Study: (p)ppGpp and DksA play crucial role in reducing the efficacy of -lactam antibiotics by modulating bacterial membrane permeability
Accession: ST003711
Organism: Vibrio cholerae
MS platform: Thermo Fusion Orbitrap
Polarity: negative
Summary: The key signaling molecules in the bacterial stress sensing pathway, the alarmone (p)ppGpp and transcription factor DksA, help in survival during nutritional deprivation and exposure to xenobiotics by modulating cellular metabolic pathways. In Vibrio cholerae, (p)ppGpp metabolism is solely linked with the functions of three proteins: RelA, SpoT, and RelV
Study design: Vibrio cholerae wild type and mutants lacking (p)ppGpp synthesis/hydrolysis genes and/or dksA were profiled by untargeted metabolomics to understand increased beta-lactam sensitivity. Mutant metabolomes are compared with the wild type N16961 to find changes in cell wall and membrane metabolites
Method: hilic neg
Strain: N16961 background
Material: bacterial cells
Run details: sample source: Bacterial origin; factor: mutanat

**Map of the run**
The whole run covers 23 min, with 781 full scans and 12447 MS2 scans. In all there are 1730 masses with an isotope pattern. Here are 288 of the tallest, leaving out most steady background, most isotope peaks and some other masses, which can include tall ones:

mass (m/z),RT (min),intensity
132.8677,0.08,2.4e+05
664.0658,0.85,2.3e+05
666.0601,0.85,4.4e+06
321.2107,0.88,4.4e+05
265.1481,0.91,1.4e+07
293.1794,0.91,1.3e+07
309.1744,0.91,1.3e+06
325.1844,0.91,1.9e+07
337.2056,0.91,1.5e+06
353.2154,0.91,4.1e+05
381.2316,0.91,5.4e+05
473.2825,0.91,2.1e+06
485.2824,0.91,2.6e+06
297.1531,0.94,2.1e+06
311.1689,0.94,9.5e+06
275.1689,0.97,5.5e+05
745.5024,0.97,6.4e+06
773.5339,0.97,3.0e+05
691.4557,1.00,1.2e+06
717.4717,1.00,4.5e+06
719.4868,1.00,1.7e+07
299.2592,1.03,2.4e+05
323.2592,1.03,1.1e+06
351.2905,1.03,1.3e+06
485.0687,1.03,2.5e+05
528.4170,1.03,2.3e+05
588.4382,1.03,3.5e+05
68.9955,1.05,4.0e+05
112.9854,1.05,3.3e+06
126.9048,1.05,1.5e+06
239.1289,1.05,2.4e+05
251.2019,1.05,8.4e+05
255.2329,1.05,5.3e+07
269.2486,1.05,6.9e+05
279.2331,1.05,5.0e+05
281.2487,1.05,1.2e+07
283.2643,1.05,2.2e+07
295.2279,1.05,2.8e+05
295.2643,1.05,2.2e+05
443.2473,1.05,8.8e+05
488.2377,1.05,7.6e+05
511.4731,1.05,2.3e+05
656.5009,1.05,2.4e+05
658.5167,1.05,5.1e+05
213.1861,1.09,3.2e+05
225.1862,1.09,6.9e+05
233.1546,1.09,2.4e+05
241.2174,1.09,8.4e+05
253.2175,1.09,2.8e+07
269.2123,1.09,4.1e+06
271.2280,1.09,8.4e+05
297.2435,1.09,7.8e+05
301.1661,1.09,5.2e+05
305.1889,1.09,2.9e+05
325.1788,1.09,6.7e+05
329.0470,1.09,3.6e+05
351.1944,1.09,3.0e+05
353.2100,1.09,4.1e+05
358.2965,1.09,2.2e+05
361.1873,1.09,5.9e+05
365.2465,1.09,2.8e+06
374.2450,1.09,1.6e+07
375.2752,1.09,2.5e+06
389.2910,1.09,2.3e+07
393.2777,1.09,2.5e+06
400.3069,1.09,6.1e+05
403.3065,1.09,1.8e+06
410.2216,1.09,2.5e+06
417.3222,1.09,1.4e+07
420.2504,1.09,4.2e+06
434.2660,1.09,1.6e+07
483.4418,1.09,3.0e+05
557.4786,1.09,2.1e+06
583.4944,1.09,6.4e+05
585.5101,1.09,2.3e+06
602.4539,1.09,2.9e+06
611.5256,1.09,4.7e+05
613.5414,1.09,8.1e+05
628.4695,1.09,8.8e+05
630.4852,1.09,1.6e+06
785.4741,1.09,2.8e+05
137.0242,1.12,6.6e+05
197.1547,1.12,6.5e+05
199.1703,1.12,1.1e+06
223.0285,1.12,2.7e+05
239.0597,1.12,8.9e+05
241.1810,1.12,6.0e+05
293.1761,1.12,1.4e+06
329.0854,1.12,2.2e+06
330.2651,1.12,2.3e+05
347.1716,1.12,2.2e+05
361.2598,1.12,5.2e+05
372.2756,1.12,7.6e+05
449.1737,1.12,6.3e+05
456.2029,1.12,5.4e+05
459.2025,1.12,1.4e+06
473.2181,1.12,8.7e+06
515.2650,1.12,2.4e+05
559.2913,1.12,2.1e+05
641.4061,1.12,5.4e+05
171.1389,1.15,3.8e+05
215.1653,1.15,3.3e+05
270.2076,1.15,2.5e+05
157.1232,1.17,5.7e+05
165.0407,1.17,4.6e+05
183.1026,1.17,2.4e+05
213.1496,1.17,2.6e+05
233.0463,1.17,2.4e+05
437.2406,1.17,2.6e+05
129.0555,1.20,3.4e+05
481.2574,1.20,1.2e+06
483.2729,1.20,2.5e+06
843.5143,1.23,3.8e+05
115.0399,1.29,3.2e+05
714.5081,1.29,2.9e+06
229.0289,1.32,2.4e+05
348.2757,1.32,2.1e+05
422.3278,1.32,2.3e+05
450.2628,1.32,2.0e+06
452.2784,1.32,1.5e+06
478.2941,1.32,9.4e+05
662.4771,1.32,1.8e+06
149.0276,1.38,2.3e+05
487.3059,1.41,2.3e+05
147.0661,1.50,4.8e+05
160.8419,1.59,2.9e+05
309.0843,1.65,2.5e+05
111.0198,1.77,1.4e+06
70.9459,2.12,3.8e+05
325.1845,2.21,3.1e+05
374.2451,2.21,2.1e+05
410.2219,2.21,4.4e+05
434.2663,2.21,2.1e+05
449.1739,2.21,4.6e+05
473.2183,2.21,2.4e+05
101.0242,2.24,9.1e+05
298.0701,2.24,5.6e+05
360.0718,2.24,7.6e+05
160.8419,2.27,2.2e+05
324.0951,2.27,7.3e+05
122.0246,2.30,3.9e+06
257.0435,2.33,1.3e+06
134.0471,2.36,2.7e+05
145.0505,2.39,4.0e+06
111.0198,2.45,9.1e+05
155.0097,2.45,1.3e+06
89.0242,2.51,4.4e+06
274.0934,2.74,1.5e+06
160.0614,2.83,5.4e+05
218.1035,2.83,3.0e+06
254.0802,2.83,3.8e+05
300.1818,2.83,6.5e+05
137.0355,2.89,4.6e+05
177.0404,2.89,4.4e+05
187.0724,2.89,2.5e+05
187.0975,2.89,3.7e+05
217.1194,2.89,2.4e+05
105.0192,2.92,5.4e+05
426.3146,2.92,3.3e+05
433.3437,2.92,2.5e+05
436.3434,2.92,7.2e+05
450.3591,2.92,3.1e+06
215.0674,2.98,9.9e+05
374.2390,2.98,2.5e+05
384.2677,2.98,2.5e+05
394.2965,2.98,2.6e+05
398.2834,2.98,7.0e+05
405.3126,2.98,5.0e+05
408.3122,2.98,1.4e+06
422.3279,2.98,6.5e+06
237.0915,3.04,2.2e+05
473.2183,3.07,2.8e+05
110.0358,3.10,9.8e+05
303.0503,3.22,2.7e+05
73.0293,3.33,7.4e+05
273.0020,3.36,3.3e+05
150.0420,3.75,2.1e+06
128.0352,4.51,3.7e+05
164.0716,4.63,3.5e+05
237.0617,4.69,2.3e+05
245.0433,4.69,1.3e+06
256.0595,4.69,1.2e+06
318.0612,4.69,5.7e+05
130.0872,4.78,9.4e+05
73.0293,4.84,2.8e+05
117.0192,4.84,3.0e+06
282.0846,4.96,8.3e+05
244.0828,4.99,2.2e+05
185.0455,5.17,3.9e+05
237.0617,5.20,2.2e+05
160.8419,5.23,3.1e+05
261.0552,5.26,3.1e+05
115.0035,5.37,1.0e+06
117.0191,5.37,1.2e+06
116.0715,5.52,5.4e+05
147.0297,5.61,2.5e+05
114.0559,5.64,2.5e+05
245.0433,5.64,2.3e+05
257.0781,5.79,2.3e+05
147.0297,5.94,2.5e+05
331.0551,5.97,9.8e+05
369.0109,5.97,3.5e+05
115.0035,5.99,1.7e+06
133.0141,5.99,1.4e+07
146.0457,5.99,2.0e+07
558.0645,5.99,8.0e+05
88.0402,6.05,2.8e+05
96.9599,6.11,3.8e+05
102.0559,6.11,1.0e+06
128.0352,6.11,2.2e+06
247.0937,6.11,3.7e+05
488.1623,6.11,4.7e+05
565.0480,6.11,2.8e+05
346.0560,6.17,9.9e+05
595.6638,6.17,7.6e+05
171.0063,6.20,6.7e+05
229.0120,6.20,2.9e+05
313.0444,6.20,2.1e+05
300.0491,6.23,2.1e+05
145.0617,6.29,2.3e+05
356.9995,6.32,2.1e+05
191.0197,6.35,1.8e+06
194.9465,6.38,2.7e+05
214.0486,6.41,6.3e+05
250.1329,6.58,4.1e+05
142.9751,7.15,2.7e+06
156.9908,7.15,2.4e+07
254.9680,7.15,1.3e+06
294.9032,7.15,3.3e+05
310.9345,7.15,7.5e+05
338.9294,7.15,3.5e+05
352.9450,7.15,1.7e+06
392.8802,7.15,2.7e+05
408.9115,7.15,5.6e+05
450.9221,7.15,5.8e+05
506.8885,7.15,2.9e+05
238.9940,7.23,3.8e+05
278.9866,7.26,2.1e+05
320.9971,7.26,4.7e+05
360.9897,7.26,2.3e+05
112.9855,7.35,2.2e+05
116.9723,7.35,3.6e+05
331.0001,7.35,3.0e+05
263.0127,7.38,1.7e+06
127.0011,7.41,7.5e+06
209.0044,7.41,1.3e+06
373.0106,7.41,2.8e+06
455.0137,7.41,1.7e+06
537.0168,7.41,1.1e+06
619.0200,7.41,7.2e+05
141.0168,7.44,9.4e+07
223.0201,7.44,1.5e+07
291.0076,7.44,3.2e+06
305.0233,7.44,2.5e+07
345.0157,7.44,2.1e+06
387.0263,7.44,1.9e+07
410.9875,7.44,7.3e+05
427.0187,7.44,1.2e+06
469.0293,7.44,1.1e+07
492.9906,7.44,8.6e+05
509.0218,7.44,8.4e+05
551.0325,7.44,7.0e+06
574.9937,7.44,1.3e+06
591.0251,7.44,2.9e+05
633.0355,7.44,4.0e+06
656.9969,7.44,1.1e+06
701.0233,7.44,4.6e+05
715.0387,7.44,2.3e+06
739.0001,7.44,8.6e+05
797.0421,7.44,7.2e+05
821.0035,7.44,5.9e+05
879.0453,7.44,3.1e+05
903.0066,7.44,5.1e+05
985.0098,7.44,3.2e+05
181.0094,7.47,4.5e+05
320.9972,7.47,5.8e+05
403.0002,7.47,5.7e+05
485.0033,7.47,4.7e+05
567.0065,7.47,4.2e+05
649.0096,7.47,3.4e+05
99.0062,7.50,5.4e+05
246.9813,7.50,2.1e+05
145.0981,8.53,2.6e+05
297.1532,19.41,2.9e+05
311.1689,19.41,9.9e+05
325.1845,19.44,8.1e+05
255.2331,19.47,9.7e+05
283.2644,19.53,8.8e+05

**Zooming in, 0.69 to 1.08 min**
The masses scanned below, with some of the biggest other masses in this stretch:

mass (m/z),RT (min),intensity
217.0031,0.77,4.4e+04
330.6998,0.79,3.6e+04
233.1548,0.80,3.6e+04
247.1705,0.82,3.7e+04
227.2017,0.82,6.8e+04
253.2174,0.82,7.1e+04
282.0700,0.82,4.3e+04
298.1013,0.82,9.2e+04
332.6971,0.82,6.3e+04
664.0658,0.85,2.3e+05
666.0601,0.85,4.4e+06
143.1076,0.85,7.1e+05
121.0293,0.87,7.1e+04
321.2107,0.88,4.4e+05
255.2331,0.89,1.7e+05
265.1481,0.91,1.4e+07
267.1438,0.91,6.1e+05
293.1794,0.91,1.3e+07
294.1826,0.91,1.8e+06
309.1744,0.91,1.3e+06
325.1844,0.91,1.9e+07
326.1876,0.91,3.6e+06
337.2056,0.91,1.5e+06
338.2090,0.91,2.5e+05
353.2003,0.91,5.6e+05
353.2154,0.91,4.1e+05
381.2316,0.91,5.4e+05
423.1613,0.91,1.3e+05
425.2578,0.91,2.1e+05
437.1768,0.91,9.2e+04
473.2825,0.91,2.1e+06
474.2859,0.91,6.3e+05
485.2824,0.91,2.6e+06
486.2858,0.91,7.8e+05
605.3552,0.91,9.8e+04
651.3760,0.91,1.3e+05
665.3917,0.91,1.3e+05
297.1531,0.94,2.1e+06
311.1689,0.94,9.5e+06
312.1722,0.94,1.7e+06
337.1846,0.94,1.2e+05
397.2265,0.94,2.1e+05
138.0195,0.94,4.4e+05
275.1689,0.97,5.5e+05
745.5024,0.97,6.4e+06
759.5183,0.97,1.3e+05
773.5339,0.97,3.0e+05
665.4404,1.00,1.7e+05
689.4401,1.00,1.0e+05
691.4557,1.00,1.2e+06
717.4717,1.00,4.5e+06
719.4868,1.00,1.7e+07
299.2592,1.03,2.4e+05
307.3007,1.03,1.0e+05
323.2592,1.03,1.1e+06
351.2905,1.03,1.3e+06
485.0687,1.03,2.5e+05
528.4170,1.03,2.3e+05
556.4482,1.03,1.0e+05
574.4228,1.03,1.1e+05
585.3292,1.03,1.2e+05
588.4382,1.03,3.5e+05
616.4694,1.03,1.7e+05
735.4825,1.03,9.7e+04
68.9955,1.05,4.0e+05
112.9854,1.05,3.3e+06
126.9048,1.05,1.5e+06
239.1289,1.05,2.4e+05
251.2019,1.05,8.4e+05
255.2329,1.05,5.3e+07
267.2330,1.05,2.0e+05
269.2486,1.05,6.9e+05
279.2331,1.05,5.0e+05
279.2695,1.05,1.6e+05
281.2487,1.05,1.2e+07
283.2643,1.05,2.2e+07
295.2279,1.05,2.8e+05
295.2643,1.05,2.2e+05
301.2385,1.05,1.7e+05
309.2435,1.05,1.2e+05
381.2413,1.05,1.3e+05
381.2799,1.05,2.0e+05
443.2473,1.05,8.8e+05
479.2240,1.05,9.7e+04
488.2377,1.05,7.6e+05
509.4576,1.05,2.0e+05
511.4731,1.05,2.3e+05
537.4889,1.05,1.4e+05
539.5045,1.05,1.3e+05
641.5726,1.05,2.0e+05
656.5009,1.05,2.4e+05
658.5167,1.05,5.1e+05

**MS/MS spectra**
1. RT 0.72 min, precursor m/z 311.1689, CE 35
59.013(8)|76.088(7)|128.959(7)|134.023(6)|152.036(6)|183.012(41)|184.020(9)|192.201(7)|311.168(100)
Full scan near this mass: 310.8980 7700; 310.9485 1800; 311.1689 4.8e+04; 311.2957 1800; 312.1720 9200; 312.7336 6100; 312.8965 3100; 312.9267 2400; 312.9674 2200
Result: Ion C17H27O3S-, likely [M-H]- of C17H28O3S; structure open. This scan alone may not settle the call. (p = 0.93).
Ranked candidates for C17H28O3S [M-H]-: 4-undecan-3-ylbenzenesulfonic acid, CCCCCCCCC(CC)c1ccc(S(=O)(=O)O)cc1 12%; 4-undecan-6-ylbenzenesulfonic acid, CCCCCC(CCCCC)c1ccc(S(=O)(=O)O)cc1 10%; C11-LAS, CCCCCCC(CCCC)c1ccc(S(=O)(=O)O)cc1 6%; 4-undecan-2-ylbenzenesulfonic acid, CCCCCCCCCC(C)c1ccc(S(=O)(=O)O)cc1 6%; not listed 66%
Peak assignments: 311.168 precursor; 184.020 C8H8O3S-•; 183.012 C8H7O3S- (C9H20 lost); 59.013 C2H3O2-

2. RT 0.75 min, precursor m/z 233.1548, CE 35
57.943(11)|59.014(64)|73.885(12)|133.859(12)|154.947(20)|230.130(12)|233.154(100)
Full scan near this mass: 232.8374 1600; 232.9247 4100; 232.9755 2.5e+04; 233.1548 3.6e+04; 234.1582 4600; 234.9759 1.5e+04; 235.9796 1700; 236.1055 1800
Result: Ion formula probably C15H21O2-.

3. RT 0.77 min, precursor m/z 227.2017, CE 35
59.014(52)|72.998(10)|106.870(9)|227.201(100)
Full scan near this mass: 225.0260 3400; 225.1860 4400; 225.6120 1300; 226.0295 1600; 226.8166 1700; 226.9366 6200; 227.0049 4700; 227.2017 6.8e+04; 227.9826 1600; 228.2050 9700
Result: Ion C14H27O2-, likely [M-H]- of C14H28O2; structure open. (p = 0.75).
Ranked candidates for C14H28O2 [M-H]-: Dodecyl acetate, CCCCCCCCCCCCOC(C)=O 25%; not listed 75%
Peak assignments: 227.201 precursor; 59.014 C2H3O2- (C12H24 lost)

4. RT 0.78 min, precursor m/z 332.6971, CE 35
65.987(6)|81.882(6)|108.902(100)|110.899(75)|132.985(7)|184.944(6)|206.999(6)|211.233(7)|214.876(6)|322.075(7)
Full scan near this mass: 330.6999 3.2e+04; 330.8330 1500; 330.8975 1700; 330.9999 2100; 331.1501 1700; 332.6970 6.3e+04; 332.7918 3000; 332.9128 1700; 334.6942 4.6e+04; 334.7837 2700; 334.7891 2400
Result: Reads as inorganic or metal-containing ion. (p = 0.65)

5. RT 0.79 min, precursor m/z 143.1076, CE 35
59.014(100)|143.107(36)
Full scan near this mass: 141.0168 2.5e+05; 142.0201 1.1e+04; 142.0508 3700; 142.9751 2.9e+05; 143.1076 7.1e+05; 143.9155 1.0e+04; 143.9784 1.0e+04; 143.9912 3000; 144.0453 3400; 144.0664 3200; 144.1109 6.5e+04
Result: Ion formula probably C8H15O2-. (p = 0.84).
Peak assignments: 143.107 precursor; 59.014 C2H3O2- (C6H12 lost)

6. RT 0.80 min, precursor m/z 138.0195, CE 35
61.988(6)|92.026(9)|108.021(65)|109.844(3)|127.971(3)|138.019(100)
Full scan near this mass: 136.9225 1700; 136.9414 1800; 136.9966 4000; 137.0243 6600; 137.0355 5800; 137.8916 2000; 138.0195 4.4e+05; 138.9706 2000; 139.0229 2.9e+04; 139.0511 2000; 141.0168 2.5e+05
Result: Ion C6H4NO3-, likely [M-H]- of C6H5NO3; structure open.

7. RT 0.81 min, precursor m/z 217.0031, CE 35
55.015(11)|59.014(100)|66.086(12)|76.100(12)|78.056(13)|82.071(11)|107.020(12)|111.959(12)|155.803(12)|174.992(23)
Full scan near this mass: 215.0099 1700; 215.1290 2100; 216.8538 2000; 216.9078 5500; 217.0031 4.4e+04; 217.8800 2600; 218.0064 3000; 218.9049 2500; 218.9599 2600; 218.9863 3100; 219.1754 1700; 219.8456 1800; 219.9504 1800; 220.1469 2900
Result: Mass differences fit C2H2O to 174.992. Candidate ion formulas, none certain: C4H11O6P2-, score 0.08. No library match.

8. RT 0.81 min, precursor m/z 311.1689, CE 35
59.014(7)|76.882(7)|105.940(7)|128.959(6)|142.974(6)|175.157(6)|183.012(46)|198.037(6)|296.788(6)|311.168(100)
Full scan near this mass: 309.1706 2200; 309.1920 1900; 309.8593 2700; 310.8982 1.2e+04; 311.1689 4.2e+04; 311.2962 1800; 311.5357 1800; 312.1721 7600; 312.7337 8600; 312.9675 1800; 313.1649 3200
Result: Ion C17H27O3S-, likely [M-H]- of C17H28O3S; structure open. (p = 0.93). Likely class: Benzene and substituted derivatives. This scan alone may not settle the call.
Ranked candidates for C17H28O3S [M-H]-: 4-undecan-3-ylbenzenesulfonic acid, CCCCCCCCC(CC)c1ccc(S(=O)(=O)O)cc1 12%; 4-undecan-6-ylbenzenesulfonic acid, CCCCCC(CCCCC)c1ccc(S(=O)(=O)O)cc1 10%; C11-LAS, CCCCCCC(CCCC)c1ccc(S(=O)(=O)O)cc1 6%; 4-undecan-2-ylbenzenesulfonic acid, CCCCCCCCCC(C)c1ccc(S(=O)(=O)O)cc1 6%; not listed 66%
Peak assignments: 311.168 precursor; 183.012 C8H7O3S- (C9H20 lost); 59.014 C2H3O2-

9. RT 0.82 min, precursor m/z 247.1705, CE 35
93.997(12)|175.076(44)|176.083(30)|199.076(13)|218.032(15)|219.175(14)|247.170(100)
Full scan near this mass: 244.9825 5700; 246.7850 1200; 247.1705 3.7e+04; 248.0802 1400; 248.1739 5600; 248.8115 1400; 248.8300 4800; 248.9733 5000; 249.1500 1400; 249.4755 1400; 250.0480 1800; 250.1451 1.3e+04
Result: Composition C16H23O2-; not identified further. (p = 0.96).
Ranked candidates for C16H24O2 [M-H]-: Cc1cc(C(C)(C)CC(C)(C)C)cc(C=O)c1O 16%; 2,5-bis(2-methylbutan-2-yl)cyclohexa-2,5-diene-1,4-dione, CCC(C)(C)C1=CC(=O)C(C(C)(C)CC)=CC1=O 6%; not listed 78%
Peak assignments: 247.170 precursor; 219.175 C15H23O- (CO lost); 176.083 C11H12O2-•; 175.076 C11H11O2- (C5H12 lost)

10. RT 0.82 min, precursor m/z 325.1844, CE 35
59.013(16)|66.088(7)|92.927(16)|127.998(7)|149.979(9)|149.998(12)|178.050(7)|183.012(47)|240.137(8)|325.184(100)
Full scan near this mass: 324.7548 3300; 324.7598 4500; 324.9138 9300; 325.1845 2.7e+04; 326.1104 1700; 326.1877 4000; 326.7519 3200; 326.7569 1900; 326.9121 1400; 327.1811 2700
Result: Composition C18H29O3S-; not identified further. This scan alone may not settle the call.

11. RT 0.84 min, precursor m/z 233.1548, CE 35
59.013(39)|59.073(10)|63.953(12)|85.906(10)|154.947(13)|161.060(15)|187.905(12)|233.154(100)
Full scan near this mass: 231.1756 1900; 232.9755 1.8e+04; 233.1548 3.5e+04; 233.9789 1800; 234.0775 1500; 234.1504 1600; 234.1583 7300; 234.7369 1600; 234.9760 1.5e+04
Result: Composition C15H21O2-; not identified further. This scan alone may not settle the call.

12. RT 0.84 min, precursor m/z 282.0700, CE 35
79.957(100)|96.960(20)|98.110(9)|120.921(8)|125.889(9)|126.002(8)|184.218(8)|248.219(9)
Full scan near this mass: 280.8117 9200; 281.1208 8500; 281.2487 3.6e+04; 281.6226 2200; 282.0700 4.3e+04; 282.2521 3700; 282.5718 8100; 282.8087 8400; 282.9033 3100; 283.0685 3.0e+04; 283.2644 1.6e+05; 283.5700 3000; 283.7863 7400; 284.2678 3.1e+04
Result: Formula: undetermined. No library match.

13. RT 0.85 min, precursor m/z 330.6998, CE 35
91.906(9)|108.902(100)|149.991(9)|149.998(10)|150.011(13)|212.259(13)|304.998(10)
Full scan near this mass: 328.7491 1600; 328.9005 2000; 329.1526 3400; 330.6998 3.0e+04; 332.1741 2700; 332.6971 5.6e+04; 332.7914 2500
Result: Reads as inorganic or metal-containing ion. (p = 0.80)

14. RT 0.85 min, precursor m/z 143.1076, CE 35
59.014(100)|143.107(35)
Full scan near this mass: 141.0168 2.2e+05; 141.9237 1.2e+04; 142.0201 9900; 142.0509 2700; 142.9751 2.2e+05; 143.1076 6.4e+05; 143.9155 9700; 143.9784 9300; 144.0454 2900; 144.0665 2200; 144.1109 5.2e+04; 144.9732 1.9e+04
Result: Ion C8H15O2-, likely [M-H]- of C8H16O2; structure open. This scan alone may not settle the call. (p = 0.73).
Ranked candidates for C8H16O2 [M-H]-: Hexyl acetate, CCCCCCOC(C)=O 22%; not listed 78%
Peak assignments: 143.107 precursor; 59.014 C2H3O2- (C6H12 lost)

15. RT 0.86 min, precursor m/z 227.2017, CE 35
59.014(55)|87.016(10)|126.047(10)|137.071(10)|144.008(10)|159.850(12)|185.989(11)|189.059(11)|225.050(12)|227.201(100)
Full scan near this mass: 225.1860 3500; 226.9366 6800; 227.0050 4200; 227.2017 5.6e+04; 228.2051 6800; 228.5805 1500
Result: Ion C14H27O2-, likely [M-H]- of C14H28O2; structure open.

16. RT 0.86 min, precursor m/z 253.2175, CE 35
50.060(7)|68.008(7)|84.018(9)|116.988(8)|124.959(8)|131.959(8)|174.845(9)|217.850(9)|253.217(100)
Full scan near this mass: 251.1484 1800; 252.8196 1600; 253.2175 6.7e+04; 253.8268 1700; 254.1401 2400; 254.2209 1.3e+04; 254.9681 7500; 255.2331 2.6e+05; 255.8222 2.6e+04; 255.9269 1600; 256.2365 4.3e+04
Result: Ion formula probably C16H29O2-.

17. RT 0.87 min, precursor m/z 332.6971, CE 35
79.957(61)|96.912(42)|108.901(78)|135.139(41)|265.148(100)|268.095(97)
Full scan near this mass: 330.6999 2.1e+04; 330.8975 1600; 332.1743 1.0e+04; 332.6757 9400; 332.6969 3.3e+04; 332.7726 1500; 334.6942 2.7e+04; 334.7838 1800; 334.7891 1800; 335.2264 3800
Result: Reads as inorganic or metal-containing ion. This scan alone may not settle the call. (p = 0.78)

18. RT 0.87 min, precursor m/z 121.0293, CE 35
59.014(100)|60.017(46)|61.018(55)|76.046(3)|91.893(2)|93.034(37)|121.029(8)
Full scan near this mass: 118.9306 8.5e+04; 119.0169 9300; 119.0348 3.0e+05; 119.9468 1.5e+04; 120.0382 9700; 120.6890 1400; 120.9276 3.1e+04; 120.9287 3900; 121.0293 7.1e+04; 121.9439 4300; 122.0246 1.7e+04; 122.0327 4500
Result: Composition C7H5O2-; not identified further. May be an in-source fragment.

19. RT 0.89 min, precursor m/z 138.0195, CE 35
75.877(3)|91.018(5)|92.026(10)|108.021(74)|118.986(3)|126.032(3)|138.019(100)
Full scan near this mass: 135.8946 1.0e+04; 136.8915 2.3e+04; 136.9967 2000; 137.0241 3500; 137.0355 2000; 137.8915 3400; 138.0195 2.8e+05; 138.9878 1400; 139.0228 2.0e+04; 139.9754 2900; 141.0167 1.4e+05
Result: Ion C6H4NO3-, likely [M-H]- of C6H5NO3; structure open.

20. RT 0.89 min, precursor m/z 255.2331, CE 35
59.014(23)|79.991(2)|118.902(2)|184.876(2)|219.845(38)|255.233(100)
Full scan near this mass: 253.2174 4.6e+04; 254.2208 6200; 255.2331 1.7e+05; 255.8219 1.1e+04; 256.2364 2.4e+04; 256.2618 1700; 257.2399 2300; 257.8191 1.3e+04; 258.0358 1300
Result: Composition C16H31O2-; not identified further. May be an in-source fragment.

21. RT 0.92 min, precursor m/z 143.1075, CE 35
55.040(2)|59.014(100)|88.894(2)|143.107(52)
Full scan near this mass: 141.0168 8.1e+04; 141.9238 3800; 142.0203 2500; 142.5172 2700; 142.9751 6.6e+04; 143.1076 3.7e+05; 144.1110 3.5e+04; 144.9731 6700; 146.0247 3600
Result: Ion formula probably C8H15O2-. (p = 0.89).
Peak assignments: 143.107 precursor; 59.014 C2H3O2- (C6H12 lost)

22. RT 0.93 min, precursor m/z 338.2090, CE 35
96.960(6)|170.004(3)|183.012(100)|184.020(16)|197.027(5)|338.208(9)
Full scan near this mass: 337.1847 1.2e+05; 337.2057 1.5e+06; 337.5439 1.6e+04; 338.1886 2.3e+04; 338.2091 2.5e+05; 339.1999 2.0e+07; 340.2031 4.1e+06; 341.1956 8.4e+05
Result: Composition C16H33O5S-; not identified further. What was isolated is the M+1 isotope of that ion.

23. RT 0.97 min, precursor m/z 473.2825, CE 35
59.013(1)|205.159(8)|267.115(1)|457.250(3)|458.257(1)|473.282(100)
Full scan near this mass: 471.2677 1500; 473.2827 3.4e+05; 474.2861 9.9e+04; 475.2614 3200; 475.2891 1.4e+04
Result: Ion C28H42O4P-, likely [M-H]- of C28H43O4P; structure open. (p = 0.98).
Ranked candidates for C28H43O4P [M-H]-: bis(2,4-ditert-butylphenyl) hydrogen phosphate, CC(C)(C)c1ccc(OP(=O)(O)Oc2ccc(C(C)(C)C)cc2C(C)(C)C)c(C(C)(C)C)c1 44%; bis(3,5-ditert-butyl-4-hydroxyphenyl)phosphinic acid, CC(C)(C)c1cc(P(=O)(O)c2cc(C(C)(C)C)c(O)c(C(C)(C)C)c2)cc(C(C)(C)C)c1O 11%; bis(3,5-ditert-butylphenyl) hydrogen phosphate, CC(C)(C)c1cc(OP(=O)(O)Oc2cc(C(C)(C)C)cc(C(C)(C)C)c2)cc(C(C)(C)C)c1 4%; not listed 41%
Peak assignments: 473.282 precursor; 457.250 C27H38O4P- (CH4 lost); 267.115 C14H20O3P-; 205.159 C14H21O-

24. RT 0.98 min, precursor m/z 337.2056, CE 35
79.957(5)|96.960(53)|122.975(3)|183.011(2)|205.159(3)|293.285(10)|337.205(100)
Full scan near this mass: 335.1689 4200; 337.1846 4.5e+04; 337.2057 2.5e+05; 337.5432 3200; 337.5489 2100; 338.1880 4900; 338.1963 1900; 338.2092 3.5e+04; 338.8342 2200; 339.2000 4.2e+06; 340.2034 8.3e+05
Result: [M-H]- of C16H34O5S; probably 2-tetradecoxyethyl hydrogen sulfate, CCCCCCCCCCCCCCOCCOS(=O)(=O)O or a near isomer. (p = 0.78). Likely class: Organic sulfuric acids and derivatives.
Peak assignments: 337.205 precursor; 205.159 C14H21O-; 122.975 C2H3O4S-; 96.960 HO4S-

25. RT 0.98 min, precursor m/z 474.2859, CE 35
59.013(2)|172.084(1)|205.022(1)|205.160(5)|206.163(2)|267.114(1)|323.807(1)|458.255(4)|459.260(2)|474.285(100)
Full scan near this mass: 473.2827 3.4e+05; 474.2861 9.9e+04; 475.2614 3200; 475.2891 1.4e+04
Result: Ion formula probably C27H40NO6-. This scan alone may not settle the call.

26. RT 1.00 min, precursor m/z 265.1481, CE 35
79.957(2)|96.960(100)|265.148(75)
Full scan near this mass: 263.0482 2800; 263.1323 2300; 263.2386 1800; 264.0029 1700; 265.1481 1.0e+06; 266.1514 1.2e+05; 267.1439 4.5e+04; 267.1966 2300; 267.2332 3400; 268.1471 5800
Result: [M-H]- of C12H26O4S: Dodecyl sulfate, CCCCCCCCCCCCOS(=O)(=O)O, or an isomer much like it. (p = 0.91). Likely class: Organic sulfuric acids and derivatives.
Peak assignments: 265.148 precursor; 96.960 HO4S- (C12H24 lost)

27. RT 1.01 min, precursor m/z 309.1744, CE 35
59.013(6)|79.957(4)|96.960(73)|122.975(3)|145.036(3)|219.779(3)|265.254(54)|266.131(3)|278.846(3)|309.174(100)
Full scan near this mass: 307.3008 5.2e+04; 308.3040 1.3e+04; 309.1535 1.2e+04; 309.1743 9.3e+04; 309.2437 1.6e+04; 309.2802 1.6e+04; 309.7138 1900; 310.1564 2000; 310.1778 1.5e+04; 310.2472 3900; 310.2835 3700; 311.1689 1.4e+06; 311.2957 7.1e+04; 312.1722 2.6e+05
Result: [M-H]- of C14H30O5S; probably C12-ae1s (tentative), CCCCCCCCCCCCOCCOS(=O)(=O)O or a near isomer. (p = 0.76). Likely class: Organic sulfuric acids and derivatives. This scan alone may not settle the call.
Peak assignments: 309.174 precursor; 122.975 C2H3O4S- (C12H26O lost); 96.960 HO4S-; 59.013 C2H3O2-

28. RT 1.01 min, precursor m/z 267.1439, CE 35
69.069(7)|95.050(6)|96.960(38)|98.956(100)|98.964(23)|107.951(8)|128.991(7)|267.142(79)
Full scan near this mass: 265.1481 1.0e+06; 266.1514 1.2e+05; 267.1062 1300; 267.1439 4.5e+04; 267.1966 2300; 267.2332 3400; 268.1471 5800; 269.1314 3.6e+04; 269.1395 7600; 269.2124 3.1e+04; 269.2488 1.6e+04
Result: Reads as inorganic or metal-containing ion. (p = 0.80)

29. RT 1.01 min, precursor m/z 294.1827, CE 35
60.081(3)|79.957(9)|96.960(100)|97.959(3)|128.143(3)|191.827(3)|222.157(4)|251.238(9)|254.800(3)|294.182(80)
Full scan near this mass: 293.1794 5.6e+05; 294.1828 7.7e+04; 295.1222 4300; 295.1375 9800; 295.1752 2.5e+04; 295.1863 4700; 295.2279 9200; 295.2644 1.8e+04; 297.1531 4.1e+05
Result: Ion C14H29O4S-, likely [M-H]- of C14H30O4S; structure open. What was isolated is the M+1 isotope of that ion. (p = 0.90)

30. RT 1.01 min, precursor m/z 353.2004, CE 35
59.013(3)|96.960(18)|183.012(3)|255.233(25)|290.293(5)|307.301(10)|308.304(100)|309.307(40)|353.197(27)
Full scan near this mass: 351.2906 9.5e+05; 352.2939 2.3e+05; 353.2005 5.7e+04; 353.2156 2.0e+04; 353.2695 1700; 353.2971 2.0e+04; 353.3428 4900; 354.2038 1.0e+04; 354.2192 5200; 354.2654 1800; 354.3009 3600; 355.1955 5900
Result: Composition C16H33O6S-; not identified further. This ion alone may not settle the call. Some main peaks are unassigned, so the spectrum may be mixed.

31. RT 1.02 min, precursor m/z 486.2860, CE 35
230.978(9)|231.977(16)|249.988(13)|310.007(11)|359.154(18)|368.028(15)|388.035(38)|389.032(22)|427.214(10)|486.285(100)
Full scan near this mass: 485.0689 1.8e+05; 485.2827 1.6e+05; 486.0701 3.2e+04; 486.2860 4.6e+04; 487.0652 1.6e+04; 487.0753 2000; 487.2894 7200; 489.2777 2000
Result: Ion formula probably C29H42O4P-. What was isolated is the M+1 isotope of that ion.

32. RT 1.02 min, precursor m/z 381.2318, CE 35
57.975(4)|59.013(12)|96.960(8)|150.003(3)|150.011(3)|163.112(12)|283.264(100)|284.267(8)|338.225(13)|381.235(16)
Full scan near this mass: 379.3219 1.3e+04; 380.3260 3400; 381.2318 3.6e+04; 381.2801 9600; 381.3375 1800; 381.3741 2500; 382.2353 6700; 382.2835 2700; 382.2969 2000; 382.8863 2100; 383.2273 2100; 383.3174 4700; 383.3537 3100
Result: [M-H]- of C18H38O6S; a weak lead is 2-(2-tetradecoxyethoxy)ethyl hydrogen sulfate, CCCCCCCCCCCCCCOCCOCCOS(=O)(=O)O or something close to it. This scan alone may not settle the call. (p = 0.54).
Peak assignments: 381.235 precursor; 283.264 C18H35O2- (H2O4S lost); 163.112 C11H15O-; 96.960 HO4S-; 59.013 C2H3O2-

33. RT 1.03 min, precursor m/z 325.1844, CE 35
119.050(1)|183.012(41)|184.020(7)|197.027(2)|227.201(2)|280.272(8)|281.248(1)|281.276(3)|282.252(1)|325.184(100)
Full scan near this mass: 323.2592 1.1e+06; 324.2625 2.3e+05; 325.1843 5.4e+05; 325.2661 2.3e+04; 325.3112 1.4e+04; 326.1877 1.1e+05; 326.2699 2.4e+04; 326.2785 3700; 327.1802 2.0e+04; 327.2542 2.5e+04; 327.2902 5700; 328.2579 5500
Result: [M-H]- of C18H30O3S; a weak lead is 4-dodecan-6-ylbenzenesulfonic acid, CCCCCCC(CCCCC)c1ccc(S(=O)(=O)O)cc1 or something close to it. (p = 0.51). Likely class: Benzene and substituted derivatives.
Peak assignments: 325.184 precursor; 227.201 C14H27O2- (C4H2OS lost); 197.027 C9H9O3S- (C9H20 lost); 184.020 C8H8O3S-•; 183.012 C8H7O3S- (C10H22 lost)

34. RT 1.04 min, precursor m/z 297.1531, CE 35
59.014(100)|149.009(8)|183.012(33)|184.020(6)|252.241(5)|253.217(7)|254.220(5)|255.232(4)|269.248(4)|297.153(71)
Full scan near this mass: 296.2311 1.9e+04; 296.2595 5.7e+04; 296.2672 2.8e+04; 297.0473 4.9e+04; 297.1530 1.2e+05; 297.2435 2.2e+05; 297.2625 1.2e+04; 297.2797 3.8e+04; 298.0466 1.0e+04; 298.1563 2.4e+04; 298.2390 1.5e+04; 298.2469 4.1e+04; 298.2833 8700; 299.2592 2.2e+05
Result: Ion C16H25O3S-, likely [M-H]- of C16H26O3S; structure open. (p = 0.93) Likely class: Benzene and substituted derivatives. This scan alone may not settle the call. The spectrum may be mixed.
Ranked candidates for C16H26O3S [M-H]-: 4-decan-3-ylbenzenesulfonic acid, CCCCCCCC(CC)c1ccc(S(=O)(=O)O)cc1 17%; 4-decan-2-ylbenzenesulfonic acid, CCCCCCCCC(C)c1ccc(S(=O)(=O)O)cc1 6%; 4-decylbenzenesulfonic acid, CCCCCCCCCCc1ccc(S(=O)(=O)O)cc1 4%; 4-decan-5-ylbenzenesulfonic acid, CCCCCC(CCCC)c1ccc(S(=O)(=O)O)cc1 4%; C10-LAS, CCCCCCC(CCC)c1ccc(S(=O)(=O)O)cc1 3%; not listed 66%
Peak assignments: 297.153 precursor; 183.012 C8H7O3S- (C8H18 lost); 59.014 C2H3O2-

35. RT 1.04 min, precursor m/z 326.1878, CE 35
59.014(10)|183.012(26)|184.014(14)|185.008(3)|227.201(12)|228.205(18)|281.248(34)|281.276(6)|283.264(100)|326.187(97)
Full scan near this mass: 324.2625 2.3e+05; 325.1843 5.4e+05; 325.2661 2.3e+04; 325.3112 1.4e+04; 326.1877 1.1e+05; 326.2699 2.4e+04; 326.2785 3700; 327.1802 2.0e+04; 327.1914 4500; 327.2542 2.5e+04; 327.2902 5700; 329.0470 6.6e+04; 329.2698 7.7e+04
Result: Composition C18H29O3S-; not identified further. What was isolated is the M+1 isotope of that ion.

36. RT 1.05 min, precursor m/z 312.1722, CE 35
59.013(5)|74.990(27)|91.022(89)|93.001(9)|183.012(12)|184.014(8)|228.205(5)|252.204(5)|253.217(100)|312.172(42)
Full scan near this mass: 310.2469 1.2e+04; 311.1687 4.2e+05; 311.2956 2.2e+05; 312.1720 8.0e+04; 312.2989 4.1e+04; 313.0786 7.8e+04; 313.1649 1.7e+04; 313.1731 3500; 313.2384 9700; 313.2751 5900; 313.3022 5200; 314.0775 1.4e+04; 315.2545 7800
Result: Ion C17H27O3S-, likely [M-H]- of C17H28O3S; structure open. (p = 0.93) Likely class: Benzene and substituted derivatives. What was isolated is the M+1 isotope of that ion.

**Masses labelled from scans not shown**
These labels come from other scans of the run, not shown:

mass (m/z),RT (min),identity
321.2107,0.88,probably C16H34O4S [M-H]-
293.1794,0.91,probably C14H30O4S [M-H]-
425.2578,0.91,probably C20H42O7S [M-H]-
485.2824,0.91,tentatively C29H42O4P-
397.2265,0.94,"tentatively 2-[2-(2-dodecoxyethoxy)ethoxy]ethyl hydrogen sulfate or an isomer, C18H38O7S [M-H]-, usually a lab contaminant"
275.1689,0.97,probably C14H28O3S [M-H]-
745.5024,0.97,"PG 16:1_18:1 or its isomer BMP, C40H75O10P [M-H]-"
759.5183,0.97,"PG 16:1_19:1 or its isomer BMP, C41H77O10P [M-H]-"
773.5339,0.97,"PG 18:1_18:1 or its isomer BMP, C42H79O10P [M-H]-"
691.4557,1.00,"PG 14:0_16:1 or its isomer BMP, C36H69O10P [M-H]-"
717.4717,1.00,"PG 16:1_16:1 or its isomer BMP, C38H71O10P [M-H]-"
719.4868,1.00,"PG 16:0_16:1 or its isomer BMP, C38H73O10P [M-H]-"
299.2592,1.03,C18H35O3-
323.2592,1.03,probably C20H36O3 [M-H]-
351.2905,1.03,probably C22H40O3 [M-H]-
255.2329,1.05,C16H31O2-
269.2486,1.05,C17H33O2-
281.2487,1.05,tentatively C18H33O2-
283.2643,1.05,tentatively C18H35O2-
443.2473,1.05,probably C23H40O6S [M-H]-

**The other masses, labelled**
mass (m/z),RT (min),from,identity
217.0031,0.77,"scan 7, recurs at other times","unlabelled (perhaps background, or a peak's tail)"
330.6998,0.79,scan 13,probably an inorganic or metal-containing ion
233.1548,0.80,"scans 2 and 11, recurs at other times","tentatively C15H21O2- (perhaps background, or a peak's tail)"
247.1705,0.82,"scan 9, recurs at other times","C16H23O2- (perhaps background, or a peak's tail)"
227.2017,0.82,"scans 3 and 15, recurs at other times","probably C14H28O2 [M-H]- (perhaps background, or a peak's tail)"
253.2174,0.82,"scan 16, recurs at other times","tentatively C16H29O2- (perhaps background, or a peak's tail)"
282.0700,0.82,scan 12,unlabelled
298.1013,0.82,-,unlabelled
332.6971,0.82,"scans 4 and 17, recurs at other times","probably an inorganic or metal-containing ion (perhaps background, or a peak's tail)"
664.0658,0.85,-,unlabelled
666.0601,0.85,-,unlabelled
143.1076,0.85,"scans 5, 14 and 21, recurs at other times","probably C8H16O2 [M-H]- (perhaps background, or a peak's tail)"
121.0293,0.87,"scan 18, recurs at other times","probably C7H5O2- (perhaps background, or a peak's tail)"
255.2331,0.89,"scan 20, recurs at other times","probably C16H31O2- (perhaps background, or a peak's tail)"
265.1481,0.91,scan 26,"Dodecyl sulfate or an isomer, C12H26O4S [M-H]-, usually a lab contaminant"
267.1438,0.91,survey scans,probably an isotope peak of 265.1481
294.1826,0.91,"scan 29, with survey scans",probably an isotope peak of 293.1794
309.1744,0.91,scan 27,"likely C12-ae1s (tentative) or an isomer, C14H30O5S [M-H]-, usually a lab contaminant"
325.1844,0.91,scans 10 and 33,"tentatively 4-dodecan-6-ylbenzenesulfonic acid or an isomer, C18H30O3S [M-H]-, usually a lab contaminant"
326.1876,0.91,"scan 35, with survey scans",probably an isotope peak of 325.1844
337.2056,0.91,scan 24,"likely 2-tetradecoxyethyl hydrogen sulfate or an isomer, C16H34O5S [M-H]-, usually a lab contaminant"
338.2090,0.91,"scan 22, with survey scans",probably an isotope peak of 337.2056
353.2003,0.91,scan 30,probably C16H33O6S- (the spectrum may be mixed)
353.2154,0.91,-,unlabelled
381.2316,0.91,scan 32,"tentatively 2-(2-tetradecoxyethoxy)ethyl hydrogen sulfate or an isomer, C18H38O6S [M-H]-, usually a lab contaminant"
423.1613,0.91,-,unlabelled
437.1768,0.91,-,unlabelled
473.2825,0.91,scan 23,probably C28H43O4P [M-H]-
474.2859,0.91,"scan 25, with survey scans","probably an isotope peak of 473.2825, and not the ion that its scan alone suggests"
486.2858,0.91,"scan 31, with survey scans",probably an isotope peak of 485.2824
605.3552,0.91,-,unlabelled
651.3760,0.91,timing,"probably [2M-H]- of the molecule that gives 325.1844 (tentatively 4-dodecan-6-ylbenzenesulfonic acid or an isomer), usually a lab contaminant"
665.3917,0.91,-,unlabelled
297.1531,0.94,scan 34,probably C16H26O3S [M-H]- (the spectrum may be mixed)
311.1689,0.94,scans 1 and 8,probably C17H28O3S [M-H]-
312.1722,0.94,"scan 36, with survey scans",probably an isotope peak of 311.1689
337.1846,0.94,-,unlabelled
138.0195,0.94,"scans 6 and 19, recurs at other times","probably C6H5NO3 [M-H]- (perhaps background, or a peak's tail)"
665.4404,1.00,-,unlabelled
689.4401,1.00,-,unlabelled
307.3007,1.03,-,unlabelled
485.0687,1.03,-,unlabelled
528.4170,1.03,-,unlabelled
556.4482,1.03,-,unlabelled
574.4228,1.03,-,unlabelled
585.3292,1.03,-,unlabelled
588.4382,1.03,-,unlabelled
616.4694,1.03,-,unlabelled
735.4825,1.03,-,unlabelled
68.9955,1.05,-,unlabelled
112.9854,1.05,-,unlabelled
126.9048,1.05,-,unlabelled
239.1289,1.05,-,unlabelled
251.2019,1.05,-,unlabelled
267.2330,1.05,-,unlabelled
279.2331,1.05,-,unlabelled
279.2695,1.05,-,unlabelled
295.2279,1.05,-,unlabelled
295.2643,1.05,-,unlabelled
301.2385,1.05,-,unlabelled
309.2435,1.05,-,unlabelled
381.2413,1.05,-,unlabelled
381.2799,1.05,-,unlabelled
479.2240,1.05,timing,probably [M+Cl]- of the molecule that gives 443.2473 (C23H40O6S)
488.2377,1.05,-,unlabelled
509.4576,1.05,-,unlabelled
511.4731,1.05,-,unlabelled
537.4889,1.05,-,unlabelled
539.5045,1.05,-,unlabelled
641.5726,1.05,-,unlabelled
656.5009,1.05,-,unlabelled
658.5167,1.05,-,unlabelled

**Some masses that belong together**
- At 0.91 min, 2 masses probably come from one molecule, tentatively 4-dodecan-6-ylbenzenesulfonic acid or an isomer (C18H30O3S), usually a lab contaminant: 325.1844 [M-H]- and 651.3760 [2M-H]-.
- At 1.05 min, 2 masses probably come from one molecule, C23H40O6S: 443.2473 [M-H]- and 479.2240 [M+Cl]-.